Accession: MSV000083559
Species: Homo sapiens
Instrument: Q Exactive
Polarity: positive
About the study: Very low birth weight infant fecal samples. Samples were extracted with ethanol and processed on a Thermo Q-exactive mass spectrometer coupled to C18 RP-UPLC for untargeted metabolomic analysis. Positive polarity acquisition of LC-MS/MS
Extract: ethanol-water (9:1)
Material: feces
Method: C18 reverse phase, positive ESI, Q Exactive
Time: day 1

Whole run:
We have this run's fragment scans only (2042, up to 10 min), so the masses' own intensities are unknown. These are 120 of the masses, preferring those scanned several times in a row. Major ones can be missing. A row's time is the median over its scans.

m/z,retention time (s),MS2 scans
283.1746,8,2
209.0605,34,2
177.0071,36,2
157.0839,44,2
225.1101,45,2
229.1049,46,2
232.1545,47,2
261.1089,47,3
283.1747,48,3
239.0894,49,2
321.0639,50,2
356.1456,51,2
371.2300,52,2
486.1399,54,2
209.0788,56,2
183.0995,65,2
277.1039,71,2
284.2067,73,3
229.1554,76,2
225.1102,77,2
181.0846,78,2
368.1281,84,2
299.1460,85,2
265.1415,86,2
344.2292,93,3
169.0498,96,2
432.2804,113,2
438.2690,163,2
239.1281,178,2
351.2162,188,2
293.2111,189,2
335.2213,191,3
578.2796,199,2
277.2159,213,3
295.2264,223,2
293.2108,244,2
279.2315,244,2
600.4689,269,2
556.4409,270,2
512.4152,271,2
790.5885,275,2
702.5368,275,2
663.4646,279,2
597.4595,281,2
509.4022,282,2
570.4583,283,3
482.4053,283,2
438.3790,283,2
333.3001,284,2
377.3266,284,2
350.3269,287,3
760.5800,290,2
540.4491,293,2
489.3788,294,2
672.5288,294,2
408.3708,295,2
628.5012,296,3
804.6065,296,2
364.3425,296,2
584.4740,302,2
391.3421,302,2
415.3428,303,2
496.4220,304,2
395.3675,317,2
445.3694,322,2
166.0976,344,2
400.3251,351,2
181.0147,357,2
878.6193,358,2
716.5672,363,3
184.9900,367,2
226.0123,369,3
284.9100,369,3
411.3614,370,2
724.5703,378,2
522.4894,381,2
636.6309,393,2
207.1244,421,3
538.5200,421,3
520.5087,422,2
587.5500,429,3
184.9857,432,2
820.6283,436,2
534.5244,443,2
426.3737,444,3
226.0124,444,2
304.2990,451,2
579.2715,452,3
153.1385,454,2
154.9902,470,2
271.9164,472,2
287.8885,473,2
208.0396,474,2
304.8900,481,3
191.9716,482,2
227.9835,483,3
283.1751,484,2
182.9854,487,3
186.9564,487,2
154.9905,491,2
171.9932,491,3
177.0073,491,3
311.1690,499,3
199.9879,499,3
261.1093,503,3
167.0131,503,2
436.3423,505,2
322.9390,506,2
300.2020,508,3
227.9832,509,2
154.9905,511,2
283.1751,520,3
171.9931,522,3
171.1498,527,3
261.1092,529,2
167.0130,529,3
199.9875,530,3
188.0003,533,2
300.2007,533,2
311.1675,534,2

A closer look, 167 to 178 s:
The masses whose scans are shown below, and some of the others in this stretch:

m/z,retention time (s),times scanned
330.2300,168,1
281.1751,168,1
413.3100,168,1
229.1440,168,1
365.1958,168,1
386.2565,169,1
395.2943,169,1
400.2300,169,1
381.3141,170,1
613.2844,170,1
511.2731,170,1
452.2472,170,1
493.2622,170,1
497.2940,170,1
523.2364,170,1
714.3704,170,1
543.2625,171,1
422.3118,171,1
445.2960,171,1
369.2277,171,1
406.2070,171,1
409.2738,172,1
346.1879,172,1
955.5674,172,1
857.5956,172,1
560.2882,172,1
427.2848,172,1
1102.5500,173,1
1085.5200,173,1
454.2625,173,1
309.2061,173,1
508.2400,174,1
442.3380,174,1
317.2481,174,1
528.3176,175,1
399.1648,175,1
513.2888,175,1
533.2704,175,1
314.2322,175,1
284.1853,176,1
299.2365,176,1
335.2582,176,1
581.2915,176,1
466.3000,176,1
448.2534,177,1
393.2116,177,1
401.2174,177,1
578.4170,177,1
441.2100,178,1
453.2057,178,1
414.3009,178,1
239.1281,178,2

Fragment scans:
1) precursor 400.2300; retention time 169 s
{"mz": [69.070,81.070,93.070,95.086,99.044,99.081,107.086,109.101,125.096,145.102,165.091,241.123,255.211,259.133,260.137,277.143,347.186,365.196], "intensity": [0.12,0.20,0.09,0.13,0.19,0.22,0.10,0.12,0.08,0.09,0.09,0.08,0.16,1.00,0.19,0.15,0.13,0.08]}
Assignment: Likely formula C20H30O7 ([M+NH4]+, ion C20H34NO7+). Confidence 0.77.

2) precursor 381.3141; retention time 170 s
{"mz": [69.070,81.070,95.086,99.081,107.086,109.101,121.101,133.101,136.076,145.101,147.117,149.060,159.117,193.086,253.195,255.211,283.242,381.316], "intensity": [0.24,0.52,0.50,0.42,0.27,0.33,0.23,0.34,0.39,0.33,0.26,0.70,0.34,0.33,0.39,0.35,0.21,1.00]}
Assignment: Tentative composition C27H41O+. Confidence 0.80.

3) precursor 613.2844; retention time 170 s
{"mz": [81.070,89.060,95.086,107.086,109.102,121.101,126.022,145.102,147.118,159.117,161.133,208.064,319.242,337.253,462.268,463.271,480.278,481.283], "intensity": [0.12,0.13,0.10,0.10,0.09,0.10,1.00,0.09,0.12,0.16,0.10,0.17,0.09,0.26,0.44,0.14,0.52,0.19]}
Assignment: Tentatively 3-Sulfocholyltaurine, CC(CCC(=O)NCCS(=O)(=O)O)C1CCC2C3C(O)CC4CC(OS(=O)(=O)O)CCC4(C)C3CC(O)C12C or a related isomer (C26H45NO10S2, [M+NH4]+). Confidence 0.52. Likely class: Steroids and steroid derivatives.
Chance of each structure for C26H45NO10S2 [M+NH4]+: 3-Sulfocholyltaurine, CC(CCC(=O)NCCS(=O)(=O)O)C1CCC2C3C(O)CC4CC(OS(=O)(=O)O)CCC4(C)C3CC(O)C12C 0.22 | CC(CCC(=O)NCCS(=O)(=O)O)C1CCC2C3C(OS(=O)(=O)O)CC4CC(O)CCC4(C)C3CC(O)C12C 0.16 | not listed 0.62

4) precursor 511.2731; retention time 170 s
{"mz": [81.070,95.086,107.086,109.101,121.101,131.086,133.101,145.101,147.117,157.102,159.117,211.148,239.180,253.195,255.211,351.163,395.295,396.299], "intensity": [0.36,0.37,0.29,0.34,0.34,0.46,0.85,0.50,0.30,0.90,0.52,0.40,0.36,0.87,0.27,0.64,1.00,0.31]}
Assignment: Likely formula C27H42O7S ([M+H]+, ion C27H43O7S+). Confidence 0.75.

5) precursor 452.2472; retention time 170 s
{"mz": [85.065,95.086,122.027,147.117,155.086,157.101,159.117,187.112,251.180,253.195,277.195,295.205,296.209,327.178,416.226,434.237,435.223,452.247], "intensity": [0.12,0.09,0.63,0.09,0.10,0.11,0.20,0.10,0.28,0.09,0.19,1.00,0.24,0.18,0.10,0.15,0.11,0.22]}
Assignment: Mass differences fit NH3 to 435.223, H2O to 434.237, 2 H2O to 416.226. Likely formula C24H37NO5S ([M+H]+, ion C24H38NO5S+). Confidence 0.74. Likely class: Steroids and steroid derivatives.

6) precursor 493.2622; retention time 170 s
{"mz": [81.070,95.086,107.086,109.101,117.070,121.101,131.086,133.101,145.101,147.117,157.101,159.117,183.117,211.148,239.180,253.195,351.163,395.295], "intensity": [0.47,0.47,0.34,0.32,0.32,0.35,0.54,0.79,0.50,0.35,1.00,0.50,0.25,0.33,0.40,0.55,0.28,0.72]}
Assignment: Appears at about the same time as scan 4, and together they fit one molecule, C27H42O7S, as [M+H]+ there and [M+H-H2O]+ here. The ion is then C27H41O6S+.

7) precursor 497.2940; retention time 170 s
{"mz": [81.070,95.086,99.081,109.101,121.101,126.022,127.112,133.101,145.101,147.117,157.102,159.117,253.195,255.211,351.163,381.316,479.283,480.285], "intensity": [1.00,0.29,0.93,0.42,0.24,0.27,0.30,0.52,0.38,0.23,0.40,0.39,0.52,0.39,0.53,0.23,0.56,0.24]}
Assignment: Mass differences fit H2O to 479.283. Small ions: 159.117 C12H15+, 157.102 C12H13+, 133.101 C10H13+, 109.101 C8H13+, 81.070 C6H9+. Tentative formulas, best first: C23H45O11+ 0.84. The first would be C23H44O11 as [M+H]+. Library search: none. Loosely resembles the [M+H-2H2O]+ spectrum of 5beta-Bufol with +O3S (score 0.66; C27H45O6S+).

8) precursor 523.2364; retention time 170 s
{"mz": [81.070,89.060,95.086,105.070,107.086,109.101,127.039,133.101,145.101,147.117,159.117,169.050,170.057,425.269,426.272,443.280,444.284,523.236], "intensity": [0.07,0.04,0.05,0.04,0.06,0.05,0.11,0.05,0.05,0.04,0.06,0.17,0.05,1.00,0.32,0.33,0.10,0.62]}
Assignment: Mass differences fit SO3 to 443.280. Small ions: 159.117 C12H15+, 133.101 C10H13+, 107.086 C8H11+, 81.070 C6H9+. Formula: undetermined. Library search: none.

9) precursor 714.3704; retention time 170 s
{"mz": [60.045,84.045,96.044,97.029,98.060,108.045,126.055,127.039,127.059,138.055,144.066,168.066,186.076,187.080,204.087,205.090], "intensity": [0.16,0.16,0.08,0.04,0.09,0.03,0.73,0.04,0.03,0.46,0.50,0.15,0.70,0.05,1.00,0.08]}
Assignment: Composition C35H56NO14+; not identified further. Confidence 0.93. Likely class: Steroids and steroid derivatives.

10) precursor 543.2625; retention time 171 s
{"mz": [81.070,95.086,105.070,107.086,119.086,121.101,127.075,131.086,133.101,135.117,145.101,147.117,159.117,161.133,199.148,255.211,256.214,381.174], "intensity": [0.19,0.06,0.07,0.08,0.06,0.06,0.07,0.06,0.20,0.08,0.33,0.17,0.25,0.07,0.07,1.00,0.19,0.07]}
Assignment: Tentative composition C27H43O9S+. Confidence 0.50.

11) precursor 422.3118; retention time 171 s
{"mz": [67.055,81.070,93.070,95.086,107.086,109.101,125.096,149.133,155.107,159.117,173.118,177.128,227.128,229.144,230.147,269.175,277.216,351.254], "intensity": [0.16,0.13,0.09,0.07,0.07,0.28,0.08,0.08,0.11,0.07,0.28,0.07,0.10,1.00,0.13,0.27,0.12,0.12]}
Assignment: Probably MG 18:1;O3, C21H40O7, as [M+NH4]+. Confidence 0.73.

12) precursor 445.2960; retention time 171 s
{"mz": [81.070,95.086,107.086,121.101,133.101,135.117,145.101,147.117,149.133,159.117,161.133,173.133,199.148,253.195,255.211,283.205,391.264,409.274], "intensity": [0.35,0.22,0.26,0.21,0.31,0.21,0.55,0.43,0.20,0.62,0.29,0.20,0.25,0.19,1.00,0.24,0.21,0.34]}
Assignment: Mass differences fit 2 H2O to 409.274, 3 H2O to 391.264. Composition C27H41O5+; not identified further. This scan alone may not settle the call. Confidence 0.93.

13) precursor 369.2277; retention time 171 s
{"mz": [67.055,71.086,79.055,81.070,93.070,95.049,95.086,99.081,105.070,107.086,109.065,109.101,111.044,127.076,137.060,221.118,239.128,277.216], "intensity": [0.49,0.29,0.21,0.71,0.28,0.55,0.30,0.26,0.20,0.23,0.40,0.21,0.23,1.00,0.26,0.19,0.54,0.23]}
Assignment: Likely formula C20H32O6 ([M+H]+, ion C20H33O6+). Confidence 0.72.

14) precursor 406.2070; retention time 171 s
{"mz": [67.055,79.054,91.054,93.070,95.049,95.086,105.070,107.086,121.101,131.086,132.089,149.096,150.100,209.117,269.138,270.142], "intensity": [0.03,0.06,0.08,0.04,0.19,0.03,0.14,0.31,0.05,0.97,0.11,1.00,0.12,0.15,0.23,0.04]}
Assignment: Likely formula C18H28O9 ([M+NH4]+, ion C18H32NO9+). Confidence 0.99.

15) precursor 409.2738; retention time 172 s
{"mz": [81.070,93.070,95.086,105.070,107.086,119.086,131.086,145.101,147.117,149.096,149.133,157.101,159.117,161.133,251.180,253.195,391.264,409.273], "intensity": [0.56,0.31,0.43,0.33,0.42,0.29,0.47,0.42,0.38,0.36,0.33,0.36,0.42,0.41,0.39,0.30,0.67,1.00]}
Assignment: Tentative composition C27H37O3+. Confidence 0.69.

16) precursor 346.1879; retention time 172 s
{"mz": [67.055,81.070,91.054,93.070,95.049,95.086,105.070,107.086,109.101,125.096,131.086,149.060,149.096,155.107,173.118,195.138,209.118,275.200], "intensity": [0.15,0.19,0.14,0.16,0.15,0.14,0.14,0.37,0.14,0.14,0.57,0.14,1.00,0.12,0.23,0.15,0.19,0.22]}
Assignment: Likely formula C16H24O7 ([M+NH4]+, ion C16H28NO7+). Confidence 0.98.

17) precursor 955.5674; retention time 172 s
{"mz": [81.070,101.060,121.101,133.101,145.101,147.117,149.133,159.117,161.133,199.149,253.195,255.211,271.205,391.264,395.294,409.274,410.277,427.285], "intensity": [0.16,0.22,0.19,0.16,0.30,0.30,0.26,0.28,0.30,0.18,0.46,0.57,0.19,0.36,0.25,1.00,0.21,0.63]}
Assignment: Small ions: 161.133 C12H17+, 159.117 C12H15+, 149.133 C11H17+, 147.117 C11H15+, 145.101 C11H13+. Formula: undetermined. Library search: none.

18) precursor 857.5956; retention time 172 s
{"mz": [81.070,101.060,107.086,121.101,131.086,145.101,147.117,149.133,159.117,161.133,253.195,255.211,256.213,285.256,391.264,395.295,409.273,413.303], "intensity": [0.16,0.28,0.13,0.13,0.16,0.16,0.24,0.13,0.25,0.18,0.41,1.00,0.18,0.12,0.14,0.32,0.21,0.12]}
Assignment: Small ions: 161.133 C12H17+, 159.117 C12H15+, 147.117 C11H15+, 131.086 C10H11+, 81.070 C6H9+. Formula: undetermined. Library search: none.

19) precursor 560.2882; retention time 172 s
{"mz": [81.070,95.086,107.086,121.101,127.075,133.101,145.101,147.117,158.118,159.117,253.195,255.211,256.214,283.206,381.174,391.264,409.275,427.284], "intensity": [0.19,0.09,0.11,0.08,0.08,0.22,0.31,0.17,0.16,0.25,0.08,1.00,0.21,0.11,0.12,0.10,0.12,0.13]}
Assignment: Small ions: 159.117 C12H15+, 147.117 C11H15+, 145.101 C11H13+, 133.101 C10H13+, 81.070 C6H9+. Formula: undetermined. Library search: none.

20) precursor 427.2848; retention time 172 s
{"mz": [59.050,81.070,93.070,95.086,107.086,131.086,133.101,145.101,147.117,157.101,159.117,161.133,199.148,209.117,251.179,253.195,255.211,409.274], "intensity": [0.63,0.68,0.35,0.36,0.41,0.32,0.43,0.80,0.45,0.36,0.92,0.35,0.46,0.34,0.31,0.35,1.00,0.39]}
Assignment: Composition C27H39O4+; not identified further. Confidence 0.99. Likely class: Steroids and steroid derivatives.

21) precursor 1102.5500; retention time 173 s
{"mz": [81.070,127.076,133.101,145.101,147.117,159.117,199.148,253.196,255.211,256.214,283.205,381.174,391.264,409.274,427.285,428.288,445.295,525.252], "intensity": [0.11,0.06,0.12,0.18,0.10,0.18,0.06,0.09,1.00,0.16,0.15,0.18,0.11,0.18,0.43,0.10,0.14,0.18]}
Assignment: Small ions: 159.117 C12H15+, 147.117 C11H15+, 145.101 C11H13+, 133.101 C10H13+, 81.070 C6H9+. Formula: undetermined. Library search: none.

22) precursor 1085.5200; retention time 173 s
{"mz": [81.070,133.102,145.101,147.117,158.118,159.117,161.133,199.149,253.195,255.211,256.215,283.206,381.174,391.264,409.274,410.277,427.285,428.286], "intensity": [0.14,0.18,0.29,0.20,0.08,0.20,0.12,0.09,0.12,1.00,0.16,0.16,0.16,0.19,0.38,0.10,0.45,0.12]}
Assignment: Small ions: 159.117 C12H15+, 147.117 C11H15+, 145.101 C11H13+, 133.102 C10H13+, 81.070 C6H9+. Formula: undetermined. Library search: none.

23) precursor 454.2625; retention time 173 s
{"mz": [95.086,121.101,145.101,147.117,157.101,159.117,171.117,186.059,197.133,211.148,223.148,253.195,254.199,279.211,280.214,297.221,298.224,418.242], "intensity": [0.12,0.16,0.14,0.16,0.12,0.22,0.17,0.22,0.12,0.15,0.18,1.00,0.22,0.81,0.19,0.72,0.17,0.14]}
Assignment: Mass differences fit 2 H2O to 418.242. Likely formula C24H39NO5S ([M+H]+, ion C24H40NO5S+). Confidence 0.73. Likely class: Steroids and steroid derivatives.

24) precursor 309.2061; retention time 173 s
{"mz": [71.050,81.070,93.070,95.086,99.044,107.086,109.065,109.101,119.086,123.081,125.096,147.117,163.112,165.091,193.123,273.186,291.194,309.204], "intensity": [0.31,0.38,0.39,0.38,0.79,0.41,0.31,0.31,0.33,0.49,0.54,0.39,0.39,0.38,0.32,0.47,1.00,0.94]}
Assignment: Composition C18H29O4+; not identified further. Confidence 1.00.

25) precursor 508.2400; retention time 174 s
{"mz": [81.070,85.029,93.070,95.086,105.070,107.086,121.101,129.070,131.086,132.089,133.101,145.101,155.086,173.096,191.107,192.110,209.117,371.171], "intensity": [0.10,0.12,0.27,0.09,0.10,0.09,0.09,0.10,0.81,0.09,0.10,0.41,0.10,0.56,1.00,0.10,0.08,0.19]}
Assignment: Likely formula C22H34O12 ([M+NH4]+, ion C22H38NO12+). Confidence 0.98.

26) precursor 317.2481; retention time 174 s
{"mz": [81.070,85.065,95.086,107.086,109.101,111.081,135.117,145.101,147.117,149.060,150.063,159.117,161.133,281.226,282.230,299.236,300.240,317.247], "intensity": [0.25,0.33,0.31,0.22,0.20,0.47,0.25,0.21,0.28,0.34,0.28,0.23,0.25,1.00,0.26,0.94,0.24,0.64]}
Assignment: Formula C21H32O2, ion [M+H]+. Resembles pregnenolone (CC(=O)C1CCC2C3CC=C4CC(O)CCC4(C)C3CCC12C) but not peak for peak; possibly an isomer. Compound class: Lipids and lipid-like molecules > Steroids and steroid derivatives.

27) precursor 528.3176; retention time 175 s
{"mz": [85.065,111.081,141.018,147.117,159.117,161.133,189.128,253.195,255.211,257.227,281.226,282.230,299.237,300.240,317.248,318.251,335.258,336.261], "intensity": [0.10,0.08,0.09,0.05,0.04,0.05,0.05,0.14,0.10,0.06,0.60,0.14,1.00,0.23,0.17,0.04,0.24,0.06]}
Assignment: Likely formula C27H42O9 ([M+NH4]+, ion C27H46NO9+). Confidence 0.95.

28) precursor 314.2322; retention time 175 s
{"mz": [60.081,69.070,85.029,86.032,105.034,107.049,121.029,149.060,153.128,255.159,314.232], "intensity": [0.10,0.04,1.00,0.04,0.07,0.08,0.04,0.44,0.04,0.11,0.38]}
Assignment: [M+H]+ of CAR 10:1, C17H31NO4 (rule-based lipid annotation).

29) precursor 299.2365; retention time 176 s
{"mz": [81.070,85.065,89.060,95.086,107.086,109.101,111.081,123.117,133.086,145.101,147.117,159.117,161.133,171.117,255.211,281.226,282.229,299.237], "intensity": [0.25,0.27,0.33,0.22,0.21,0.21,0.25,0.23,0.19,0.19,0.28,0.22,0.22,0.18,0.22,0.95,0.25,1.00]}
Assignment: Comes out with scan 26, and together they fit one molecule, C21H32O2, as [M+H]+ there and [M+H-H2O]+ here. That would make the ion C21H31O+.

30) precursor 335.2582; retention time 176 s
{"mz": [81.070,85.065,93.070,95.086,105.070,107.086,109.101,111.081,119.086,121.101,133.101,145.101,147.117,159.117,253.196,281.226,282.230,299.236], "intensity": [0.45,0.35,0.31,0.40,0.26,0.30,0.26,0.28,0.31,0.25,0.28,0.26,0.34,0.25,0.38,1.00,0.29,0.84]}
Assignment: Level 3: related to the [M+H]+ ion of pregnenolone, CC(=O)C1CCC2C3CC=C4CC(O)CCC4(C)C3CCC12C, with +H2O (+18.0106 Da). Ion formula C21H35O3+. The scaffold is a hypothesis.

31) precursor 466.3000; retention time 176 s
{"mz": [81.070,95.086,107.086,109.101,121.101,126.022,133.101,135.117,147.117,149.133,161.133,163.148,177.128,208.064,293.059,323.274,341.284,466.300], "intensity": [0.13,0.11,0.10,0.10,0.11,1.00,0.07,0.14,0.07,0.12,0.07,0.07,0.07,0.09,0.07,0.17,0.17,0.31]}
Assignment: Composition C26H44NO4S+; not identified further. Confidence 1.00. Likely class: Steroids and steroid derivatives.

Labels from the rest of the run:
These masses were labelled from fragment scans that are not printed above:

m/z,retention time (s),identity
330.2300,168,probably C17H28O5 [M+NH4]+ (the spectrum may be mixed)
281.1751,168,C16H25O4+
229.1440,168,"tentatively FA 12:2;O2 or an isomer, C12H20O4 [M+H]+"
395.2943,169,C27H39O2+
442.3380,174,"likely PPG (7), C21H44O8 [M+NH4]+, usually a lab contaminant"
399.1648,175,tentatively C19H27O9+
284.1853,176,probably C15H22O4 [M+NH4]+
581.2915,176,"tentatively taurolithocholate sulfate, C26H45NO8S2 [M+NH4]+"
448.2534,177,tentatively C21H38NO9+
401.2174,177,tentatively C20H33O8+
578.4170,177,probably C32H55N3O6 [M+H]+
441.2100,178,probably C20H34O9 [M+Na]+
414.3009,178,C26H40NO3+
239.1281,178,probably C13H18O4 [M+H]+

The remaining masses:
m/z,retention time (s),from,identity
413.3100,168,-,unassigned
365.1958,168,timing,probably [M+H-H2O]+ of the molecule that gives 400.2300 (C20H30O7)
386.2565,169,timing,probably [M+NH4]+ of the molecule that gives 369.2277 (C20H32O6)
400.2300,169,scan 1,probably C20H30O7 [M+NH4]+
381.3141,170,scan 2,tentatively C27H41O+
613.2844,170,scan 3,"tentatively 3-Sulfocholyltaurine or an isomer, C26H45NO10S2 [M+NH4]+"
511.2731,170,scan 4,probably C27H42O7S [M+H]+
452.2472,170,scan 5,probably C24H37NO5S [M+H]+
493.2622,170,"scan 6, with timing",probably [M+H-H2O]+ of the molecule that gives 511.2731 (C27H42O7S)
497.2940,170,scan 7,unassigned
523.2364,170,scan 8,unassigned
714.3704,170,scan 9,C35H56NO14+
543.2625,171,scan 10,tentatively C27H43O9S+
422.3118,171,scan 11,"likely MG 18:1;O3, C21H40O7 [M+NH4]+"
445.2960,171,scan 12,probably C27H41O5+
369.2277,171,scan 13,probably C20H32O6 [M+H]+
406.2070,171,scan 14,probably C18H28O9 [M+NH4]+
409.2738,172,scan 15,tentatively C27H37O3+
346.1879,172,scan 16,probably C16H24O7 [M+NH4]+
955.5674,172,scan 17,unassigned
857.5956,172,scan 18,unassigned
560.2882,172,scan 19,unassigned
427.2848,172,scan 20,C27H39O4+
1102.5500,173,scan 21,unassigned
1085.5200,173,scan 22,unassigned
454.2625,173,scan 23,probably C24H39NO5S [M+H]+
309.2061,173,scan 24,C18H29O4+
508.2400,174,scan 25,probably C22H34O12 [M+NH4]+
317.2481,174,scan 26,"tentatively pregnenolone or an isomer, C21H32O2 [M+H]+"
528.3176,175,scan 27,probably C27H42O9 [M+NH4]+
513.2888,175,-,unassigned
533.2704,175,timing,probably [M+Na]+ of the molecule that gives 528.3176 (C27H42O9)
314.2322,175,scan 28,"CAR 10:1, C17H31NO4 [M+H]+"
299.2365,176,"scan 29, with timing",probably [M+H-H2O]+ of the molecule that gives 317.2481 (tentatively pregnenolone or an isomer)
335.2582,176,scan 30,C21H35O3+
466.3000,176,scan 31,C26H44NO4S+
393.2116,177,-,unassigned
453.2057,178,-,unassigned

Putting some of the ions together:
- At 169 s, 2 masses probably come from one molecule, C20H30O7: 400.2300 [M+NH4]+ and 365.1958 [M+H-H2O]+.
- At 170 s, 2 masses probably come from one molecule, C27H42O7S: 511.2731 [M+H]+ and 493.2622 [M+H-H2O]+.
- At 171 s, 2 masses probably come from one molecule, C20H32O6: 369.2277 [M+H]+ and 386.2565 [M+NH4]+.
- At 174 s, 2 masses probably come from one molecule, tentatively pregnenolone or an isomer (C21H32O2): 317.2481 [M+H]+ and 299.2365 [M+H-H2O]+.
- At 175 s, 2 masses probably come from one molecule, C27H42O9: 528.3176 [M+NH4]+ and 533.2704 [M+Na]+.